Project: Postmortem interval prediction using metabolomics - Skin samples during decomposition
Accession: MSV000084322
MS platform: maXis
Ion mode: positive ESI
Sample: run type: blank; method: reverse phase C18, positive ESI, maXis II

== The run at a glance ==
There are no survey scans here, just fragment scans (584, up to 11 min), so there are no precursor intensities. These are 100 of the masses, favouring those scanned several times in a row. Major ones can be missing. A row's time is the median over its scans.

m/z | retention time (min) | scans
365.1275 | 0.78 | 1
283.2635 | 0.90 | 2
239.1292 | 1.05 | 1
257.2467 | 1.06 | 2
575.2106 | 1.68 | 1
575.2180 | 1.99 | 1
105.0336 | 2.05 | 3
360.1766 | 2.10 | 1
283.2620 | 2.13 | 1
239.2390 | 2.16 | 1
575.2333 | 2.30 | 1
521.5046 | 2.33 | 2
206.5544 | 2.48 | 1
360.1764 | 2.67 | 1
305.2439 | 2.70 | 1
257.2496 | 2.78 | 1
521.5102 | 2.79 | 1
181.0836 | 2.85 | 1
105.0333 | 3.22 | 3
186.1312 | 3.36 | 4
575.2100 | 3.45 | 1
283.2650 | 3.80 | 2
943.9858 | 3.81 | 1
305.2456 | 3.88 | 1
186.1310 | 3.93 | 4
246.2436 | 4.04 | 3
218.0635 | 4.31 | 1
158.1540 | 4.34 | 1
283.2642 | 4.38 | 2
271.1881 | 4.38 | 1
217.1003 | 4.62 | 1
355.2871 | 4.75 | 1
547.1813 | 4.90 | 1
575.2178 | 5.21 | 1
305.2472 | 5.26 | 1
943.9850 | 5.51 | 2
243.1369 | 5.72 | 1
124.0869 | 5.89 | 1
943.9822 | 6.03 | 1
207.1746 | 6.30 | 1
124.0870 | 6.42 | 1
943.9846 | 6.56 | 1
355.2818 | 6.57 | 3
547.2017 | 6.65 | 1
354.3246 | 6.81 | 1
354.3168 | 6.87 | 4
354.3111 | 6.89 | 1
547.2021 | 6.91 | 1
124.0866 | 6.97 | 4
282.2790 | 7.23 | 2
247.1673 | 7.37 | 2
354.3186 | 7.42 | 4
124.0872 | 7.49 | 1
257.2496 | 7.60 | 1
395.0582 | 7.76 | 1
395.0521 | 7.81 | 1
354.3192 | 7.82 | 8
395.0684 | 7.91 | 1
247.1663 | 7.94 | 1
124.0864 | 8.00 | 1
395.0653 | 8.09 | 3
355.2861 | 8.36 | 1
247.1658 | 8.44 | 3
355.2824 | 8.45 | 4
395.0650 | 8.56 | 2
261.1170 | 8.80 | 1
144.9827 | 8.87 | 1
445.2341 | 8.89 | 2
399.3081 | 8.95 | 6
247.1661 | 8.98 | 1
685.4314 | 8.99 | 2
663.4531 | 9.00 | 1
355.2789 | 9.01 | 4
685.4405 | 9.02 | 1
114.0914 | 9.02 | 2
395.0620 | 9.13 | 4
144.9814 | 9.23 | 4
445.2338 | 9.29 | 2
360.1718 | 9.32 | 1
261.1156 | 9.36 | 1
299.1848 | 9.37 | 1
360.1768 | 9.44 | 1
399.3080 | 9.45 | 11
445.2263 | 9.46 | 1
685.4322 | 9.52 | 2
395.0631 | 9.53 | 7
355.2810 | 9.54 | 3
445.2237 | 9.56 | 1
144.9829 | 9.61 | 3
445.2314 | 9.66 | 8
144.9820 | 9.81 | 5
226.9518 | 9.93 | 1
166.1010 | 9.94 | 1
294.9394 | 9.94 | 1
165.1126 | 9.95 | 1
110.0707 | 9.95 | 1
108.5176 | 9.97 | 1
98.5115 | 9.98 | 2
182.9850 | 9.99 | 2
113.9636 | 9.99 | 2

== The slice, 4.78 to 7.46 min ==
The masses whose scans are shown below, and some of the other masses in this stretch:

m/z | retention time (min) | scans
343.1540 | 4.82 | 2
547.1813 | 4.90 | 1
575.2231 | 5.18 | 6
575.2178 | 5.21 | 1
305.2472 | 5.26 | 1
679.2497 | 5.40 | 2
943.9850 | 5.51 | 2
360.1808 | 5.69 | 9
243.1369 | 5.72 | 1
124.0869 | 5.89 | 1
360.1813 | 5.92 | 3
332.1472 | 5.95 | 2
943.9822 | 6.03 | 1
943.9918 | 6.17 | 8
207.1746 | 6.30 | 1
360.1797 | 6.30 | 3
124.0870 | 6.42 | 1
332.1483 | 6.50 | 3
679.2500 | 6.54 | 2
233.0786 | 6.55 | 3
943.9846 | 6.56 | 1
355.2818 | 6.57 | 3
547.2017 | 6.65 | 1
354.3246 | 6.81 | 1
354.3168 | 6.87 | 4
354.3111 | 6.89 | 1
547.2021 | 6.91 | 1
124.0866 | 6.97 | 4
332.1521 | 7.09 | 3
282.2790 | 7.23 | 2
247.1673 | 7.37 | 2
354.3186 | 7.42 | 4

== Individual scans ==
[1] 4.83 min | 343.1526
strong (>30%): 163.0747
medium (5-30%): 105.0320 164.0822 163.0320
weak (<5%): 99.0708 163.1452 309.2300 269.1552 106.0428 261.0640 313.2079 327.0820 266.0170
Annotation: [M+H]+ of C20H22O5; best candidate, uncertain: Di(propylene glycol) dibenzoate, CC(COCC(C)OC(=O)c1ccccc1)OC(=O)c1ccccc1. Confidence 0.60. Likely class: Benzene and substituted derivatives.
Candidates for C20H22O5 [M+H]+, with the chance of each: Di(propylene glycol) dibenzoate, CC(COCC(C)OC(=O)c1ccccc1)OC(=O)c1ccccc1: 0.60; 2-(2-benzoyloxypropoxy)propyl benzoate, CC(COC(=O)c1ccccc1)OCC(C)OC(=O)c1ccccc1: 0.11; 3-(3-benzoyloxypropoxy)propyl benzoate, O=C(OCCCOCCCOC(=O)c1ccccc1)c1ccccc1: 0.10; 2-(1-benzoyloxypropan-2-yloxy)propyl benzoate, CC(COC(=O)c1ccccc1)OC(C)COC(=O)c1ccccc1: 0.09; none of these: 0.10

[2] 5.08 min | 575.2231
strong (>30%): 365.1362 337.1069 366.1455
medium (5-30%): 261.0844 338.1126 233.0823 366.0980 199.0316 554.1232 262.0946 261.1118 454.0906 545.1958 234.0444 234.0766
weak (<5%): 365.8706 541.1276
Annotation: C31H36NaO9+; most likely C31H36O9 as [M+Na]+. No structure assigned. A better scan would help confirm this. Confidence 0.73.

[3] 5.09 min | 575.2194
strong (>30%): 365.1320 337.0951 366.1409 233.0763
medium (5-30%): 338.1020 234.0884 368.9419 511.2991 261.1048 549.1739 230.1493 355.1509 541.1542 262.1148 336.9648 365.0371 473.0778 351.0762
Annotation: C31H36NaO9+; most likely C31H36O9 as [M+Na]+. No structure assigned. A better scan would help confirm this. Confidence 0.74.

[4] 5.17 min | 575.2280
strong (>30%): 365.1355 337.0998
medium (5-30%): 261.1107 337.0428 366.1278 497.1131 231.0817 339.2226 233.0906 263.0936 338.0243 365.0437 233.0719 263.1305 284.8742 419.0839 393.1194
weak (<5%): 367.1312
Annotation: C31H36NaO9+; most likely C31H36O9 as [M+Na]+. No structure assigned. A better scan would help confirm this. Confidence 0.70.

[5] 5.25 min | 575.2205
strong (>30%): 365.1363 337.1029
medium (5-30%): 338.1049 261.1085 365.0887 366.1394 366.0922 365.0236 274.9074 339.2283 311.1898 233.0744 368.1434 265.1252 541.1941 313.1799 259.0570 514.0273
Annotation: Peaks explained: 365.0887 C17H17O9+, 337.1029 C18H18NaO5+, 261.1085 C13H18NaO4+. C31H36NaO9+; most likely C31H36O9 as [M+Na]+. No structure assigned. Confidence 0.73.

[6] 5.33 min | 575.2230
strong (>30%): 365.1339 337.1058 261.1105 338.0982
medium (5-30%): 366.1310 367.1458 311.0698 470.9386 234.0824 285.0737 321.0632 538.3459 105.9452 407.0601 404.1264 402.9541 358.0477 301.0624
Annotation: C31H36NaO9+; most likely C31H36O9 as [M+Na]+. No structure assigned. A better scan would help confirm this. Confidence 0.74.

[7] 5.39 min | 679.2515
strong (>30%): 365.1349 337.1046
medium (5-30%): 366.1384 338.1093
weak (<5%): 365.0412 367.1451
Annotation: Formula candidates: C40H39O10+, score 0.14. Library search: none.

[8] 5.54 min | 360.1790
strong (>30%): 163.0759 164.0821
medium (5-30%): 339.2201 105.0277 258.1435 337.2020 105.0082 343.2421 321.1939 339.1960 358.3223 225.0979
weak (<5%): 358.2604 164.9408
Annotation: Likely Di(propylene glycol) dibenzoate, CC(COCC(C)OC(=O)c1ccccc1)OC(=O)c1ccccc1 or a close isomer (C20H22O5, [M+NH4]+). Confidence 0.73. Likely class: Benzene and substituted derivatives.
Candidates for C20H22O5 [M+NH4]+, with the chance of each: Di(propylene glycol) dibenzoate, CC(COCC(C)OC(=O)c1ccccc1)OC(=O)c1ccccc1: 0.48; 2-(2-benzoyloxypropoxy)propyl benzoate, CC(COC(=O)c1ccccc1)OCC(C)OC(=O)c1ccccc1: 0.19; 2-(1-benzoyloxypropan-2-yloxy)propyl benzoate, CC(COC(=O)c1ccccc1)OC(C)COC(=O)c1ccccc1: 0.09; 3-(3-benzoyloxypropoxy)propyl benzoate, O=C(OCCCOCCCOC(=O)c1ccccc1)c1ccccc1: 0.06; none of these: 0.18

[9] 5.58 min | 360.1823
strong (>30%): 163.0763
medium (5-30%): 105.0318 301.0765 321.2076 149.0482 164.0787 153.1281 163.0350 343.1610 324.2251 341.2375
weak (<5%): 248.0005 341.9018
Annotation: [M+NH4]+ of C20H22O5; a weak lead is Di(propylene glycol) dibenzoate, CC(COCC(C)OC(=O)c1ccccc1)OC(=O)c1ccccc1 or something close to it. A better scan would help confirm this. Confidence 0.59.
Candidates for C20H22O5 [M+NH4]+, with the chance of each: Di(propylene glycol) dibenzoate, CC(COCC(C)OC(=O)c1ccccc1)OC(=O)c1ccccc1: 0.26; 2-(2-benzoyloxypropoxy)propyl benzoate, CC(COC(=O)c1ccccc1)OCC(C)OC(=O)c1ccccc1: 0.09; 2-(1-benzoyloxypropan-2-yloxy)propyl benzoate, CC(COC(=O)c1ccccc1)OC(C)COC(=O)c1ccccc1: 0.08; 3-(3-benzoyloxypropoxy)propyl benzoate, O=C(OCCCOCCCOC(=O)c1ccccc1)c1ccccc1: 0.06; none of these: 0.51

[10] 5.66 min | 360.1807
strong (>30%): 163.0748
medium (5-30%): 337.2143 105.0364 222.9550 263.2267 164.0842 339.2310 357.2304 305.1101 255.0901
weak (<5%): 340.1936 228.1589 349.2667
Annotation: Assigned product ions: 228.1589 C12H22NO3+, 163.0748 C10H11O2+. Ion formula probably C20H26NO5+. Confidence 0.69.

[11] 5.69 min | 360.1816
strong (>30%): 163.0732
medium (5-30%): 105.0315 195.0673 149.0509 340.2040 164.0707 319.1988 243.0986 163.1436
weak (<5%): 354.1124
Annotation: The ion is C20H26NO5+. A better scan would help confirm this. Much of the strong signal is not assigned to this ion.

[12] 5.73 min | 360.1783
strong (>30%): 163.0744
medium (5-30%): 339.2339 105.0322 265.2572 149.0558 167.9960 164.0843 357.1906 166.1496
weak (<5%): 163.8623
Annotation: Ion formula probably C20H26NO5+. Confidence 0.65.

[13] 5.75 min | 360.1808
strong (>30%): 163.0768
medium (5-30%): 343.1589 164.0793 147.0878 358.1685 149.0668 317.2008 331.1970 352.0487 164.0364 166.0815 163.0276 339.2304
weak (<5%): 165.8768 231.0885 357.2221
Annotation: Ion formula probably C20H26NO5+. A better scan would help confirm this. Confidence 0.86.
Candidates for C20H22O5 [M+NH4]+, with the chance of each: Di(propylene glycol) dibenzoate, CC(COCC(C)OC(=O)c1ccccc1)OC(=O)c1ccccc1: 0.16; none of these: 0.84

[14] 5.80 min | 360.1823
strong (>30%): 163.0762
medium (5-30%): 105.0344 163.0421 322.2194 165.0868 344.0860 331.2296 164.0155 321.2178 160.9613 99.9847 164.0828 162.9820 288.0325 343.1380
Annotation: The ion is C20H26NO5+. A better scan would help confirm this. Confidence 0.91.

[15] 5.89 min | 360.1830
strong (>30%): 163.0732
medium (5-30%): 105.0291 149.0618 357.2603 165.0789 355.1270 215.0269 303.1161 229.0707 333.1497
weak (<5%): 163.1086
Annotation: The ion is C20H26NO5+. A better scan would help confirm this. Much of the strong signal is not assigned to this ion.

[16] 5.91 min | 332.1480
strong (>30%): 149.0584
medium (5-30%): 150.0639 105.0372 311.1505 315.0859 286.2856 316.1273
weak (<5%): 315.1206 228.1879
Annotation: [M+NH4]+ of C18H18O5: Diethylene glycol dibenzoate, O=C(OCCOCCOC(=O)c1ccccc1)c1ccccc1. Confidence 0.91. Likely class: Benzene and substituted derivatives. A better scan would help confirm this.
Candidates for C18H18O5 [M+NH4]+, with the chance of each: Diethylene glycol dibenzoate, O=C(OCCOCCOC(=O)c1ccccc1)c1ccccc1: 0.91; none of these: 0.09

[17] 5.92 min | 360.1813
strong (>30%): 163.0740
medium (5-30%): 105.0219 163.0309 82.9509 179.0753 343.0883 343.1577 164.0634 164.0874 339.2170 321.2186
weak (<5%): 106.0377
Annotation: Neutral losses: NH3 to 343.1577. [M+NH4]+ of C20H22O5; a weak lead is Di(propylene glycol) dibenzoate, CC(COCC(C)OC(=O)c1ccccc1)OC(=O)c1ccccc1 or something close to it. A better scan would help confirm this. Confidence 0.60.
Candidates for C20H22O5 [M+NH4]+, with the chance of each: Di(propylene glycol) dibenzoate, CC(COCC(C)OC(=O)c1ccccc1)OC(=O)c1ccccc1: 0.26; 2-(2-benzoyloxypropoxy)propyl benzoate, CC(COC(=O)c1ccccc1)OCC(C)OC(=O)c1ccccc1: 0.09; 2-(1-benzoyloxypropan-2-yloxy)propyl benzoate, CC(COC(=O)c1ccccc1)OC(C)COC(=O)c1ccccc1: 0.08; 3-(3-benzoyloxypropoxy)propyl benzoate, O=C(OCCCOCCCOC(=O)c1ccccc1)c1ccccc1: 0.06; none of these: 0.51

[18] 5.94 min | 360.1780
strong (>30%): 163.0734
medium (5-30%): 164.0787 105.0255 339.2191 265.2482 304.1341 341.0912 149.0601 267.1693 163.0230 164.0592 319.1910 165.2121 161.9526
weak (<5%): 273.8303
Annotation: The ion is C20H26NO5+. A better scan would help confirm this. Much of the strong signal is not assigned to this ion.

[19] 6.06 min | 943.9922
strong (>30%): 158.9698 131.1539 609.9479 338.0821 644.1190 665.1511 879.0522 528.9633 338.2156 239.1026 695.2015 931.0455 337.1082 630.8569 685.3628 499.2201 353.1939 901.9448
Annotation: Neutral losses: C3H6 to 901.9448. By mass alone: 131.1539 C7H19N2+. No confident formula. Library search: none.

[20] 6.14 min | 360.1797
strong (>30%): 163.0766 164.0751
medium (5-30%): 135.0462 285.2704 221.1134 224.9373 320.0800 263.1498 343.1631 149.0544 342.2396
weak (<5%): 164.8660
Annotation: Ion formula probably C20H26NO5+. Confidence 0.76.

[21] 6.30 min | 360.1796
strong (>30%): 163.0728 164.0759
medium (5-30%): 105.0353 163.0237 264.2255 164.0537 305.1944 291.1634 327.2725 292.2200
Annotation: The ion is C20H26NO5+. A better scan would help confirm this. Much of the strong signal is not assigned to this ion.

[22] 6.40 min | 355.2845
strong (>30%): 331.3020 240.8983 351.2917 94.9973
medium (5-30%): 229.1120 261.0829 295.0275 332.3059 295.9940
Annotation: Ion formula probably C21H39O4+. A better scan would help confirm this. Much of the strong signal is not assigned to this ion.

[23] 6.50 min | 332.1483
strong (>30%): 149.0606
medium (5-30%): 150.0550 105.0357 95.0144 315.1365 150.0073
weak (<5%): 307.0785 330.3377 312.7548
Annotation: Likely Diethylene glycol dibenzoate, O=C(OCCOCCOC(=O)c1ccccc1)c1ccccc1 (C18H18O5, [M+NH4]+). Confidence 0.82.
Candidates for C18H18O5 [M+NH4]+, with the chance of each: Diethylene glycol dibenzoate, O=C(OCCOCCOC(=O)c1ccccc1)c1ccccc1: 0.82; none of these: 0.18

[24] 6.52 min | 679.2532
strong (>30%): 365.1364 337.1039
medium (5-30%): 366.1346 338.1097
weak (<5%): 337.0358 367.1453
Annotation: Formula candidates: C40H39O10+, score 0.19. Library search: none.

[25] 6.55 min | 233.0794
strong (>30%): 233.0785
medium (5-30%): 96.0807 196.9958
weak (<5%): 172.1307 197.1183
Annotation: Ion formula probably C11H14NaO4+. This ion alone may not settle the call.

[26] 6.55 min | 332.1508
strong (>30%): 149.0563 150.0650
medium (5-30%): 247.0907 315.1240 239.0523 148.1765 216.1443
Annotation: Neutral losses: NH3 to 315.1240. Ion formula probably C18H22NO5+. A better scan would help confirm this. Much of the strong signal is not assigned to this ion.

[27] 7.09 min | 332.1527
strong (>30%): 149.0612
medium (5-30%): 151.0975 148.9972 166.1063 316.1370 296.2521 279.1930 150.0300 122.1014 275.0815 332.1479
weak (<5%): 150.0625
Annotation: Formula candidates: C11H26NO10+, score 0.12. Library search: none.

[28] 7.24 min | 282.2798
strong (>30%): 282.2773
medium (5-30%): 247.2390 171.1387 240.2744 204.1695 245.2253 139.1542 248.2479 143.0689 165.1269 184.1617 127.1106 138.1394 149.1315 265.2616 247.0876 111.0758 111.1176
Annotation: The ion is C18H36NO+. A better scan would help confirm this.

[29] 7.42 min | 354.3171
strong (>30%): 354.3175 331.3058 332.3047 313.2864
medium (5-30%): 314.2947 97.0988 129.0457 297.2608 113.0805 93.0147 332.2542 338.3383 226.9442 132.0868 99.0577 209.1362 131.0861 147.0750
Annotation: By mass alone: 147.0750 C5H11N2O3+, 131.0861 C10H11+, 113.0805 C4H9N4+. No confident formula. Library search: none.

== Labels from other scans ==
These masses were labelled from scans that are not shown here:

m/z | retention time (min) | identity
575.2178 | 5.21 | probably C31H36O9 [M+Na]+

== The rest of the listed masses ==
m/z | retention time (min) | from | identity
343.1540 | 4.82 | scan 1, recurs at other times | tentatively Di(propylene glycol) dibenzoate, C20H22O5 [M+H]+, usually a lab contaminant (perhaps background, or a peak's tail)
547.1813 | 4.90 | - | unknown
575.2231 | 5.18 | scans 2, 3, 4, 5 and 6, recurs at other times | probably C31H36O9 [M+Na]+ (perhaps background, or a peak's tail)
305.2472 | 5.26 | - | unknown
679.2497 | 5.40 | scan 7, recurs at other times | unknown (perhaps background, or a peak's tail)
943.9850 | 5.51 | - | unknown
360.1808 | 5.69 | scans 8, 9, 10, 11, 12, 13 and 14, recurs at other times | likely Di(propylene glycol) dibenzoate or an isomer, C20H22O5 [M+NH4]+, usually a lab contaminant (perhaps background, or a peak's tail)
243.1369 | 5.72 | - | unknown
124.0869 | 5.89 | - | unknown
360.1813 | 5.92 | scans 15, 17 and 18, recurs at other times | tentatively Di(propylene glycol) dibenzoate or an isomer, C20H22O5 [M+NH4]+, usually a lab contaminant (perhaps background, or a peak's tail)
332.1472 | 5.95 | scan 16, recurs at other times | likely Diethylene glycol dibenzoate, C18H18O5 [M+NH4]+, usually a lab contaminant (perhaps background, or a peak's tail)
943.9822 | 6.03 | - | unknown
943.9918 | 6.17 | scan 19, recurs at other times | unknown (perhaps background, or a peak's tail)
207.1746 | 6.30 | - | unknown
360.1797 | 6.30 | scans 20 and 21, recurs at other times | tentatively C20H26NO5+ (perhaps background, or a peak's tail)
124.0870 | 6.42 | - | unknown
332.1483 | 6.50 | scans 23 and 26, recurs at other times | likely Diethylene glycol dibenzoate, C18H18O5 [M+NH4]+, usually a lab contaminant (perhaps background, or a peak's tail)
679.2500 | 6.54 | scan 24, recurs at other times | unknown (perhaps background, or a peak's tail)
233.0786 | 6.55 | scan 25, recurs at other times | tentatively C11H14NaO4+ (perhaps background, or a peak's tail)
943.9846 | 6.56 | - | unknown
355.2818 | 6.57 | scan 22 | tentatively C21H39O4+ (the spectrum may be mixed)
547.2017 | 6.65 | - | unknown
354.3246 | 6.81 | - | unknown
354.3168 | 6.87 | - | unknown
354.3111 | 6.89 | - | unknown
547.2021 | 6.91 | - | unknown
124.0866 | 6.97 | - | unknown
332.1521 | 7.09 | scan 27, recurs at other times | unknown (perhaps background, or a peak's tail)
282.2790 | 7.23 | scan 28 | probably C18H36NO+
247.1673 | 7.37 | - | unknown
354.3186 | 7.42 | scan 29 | unknown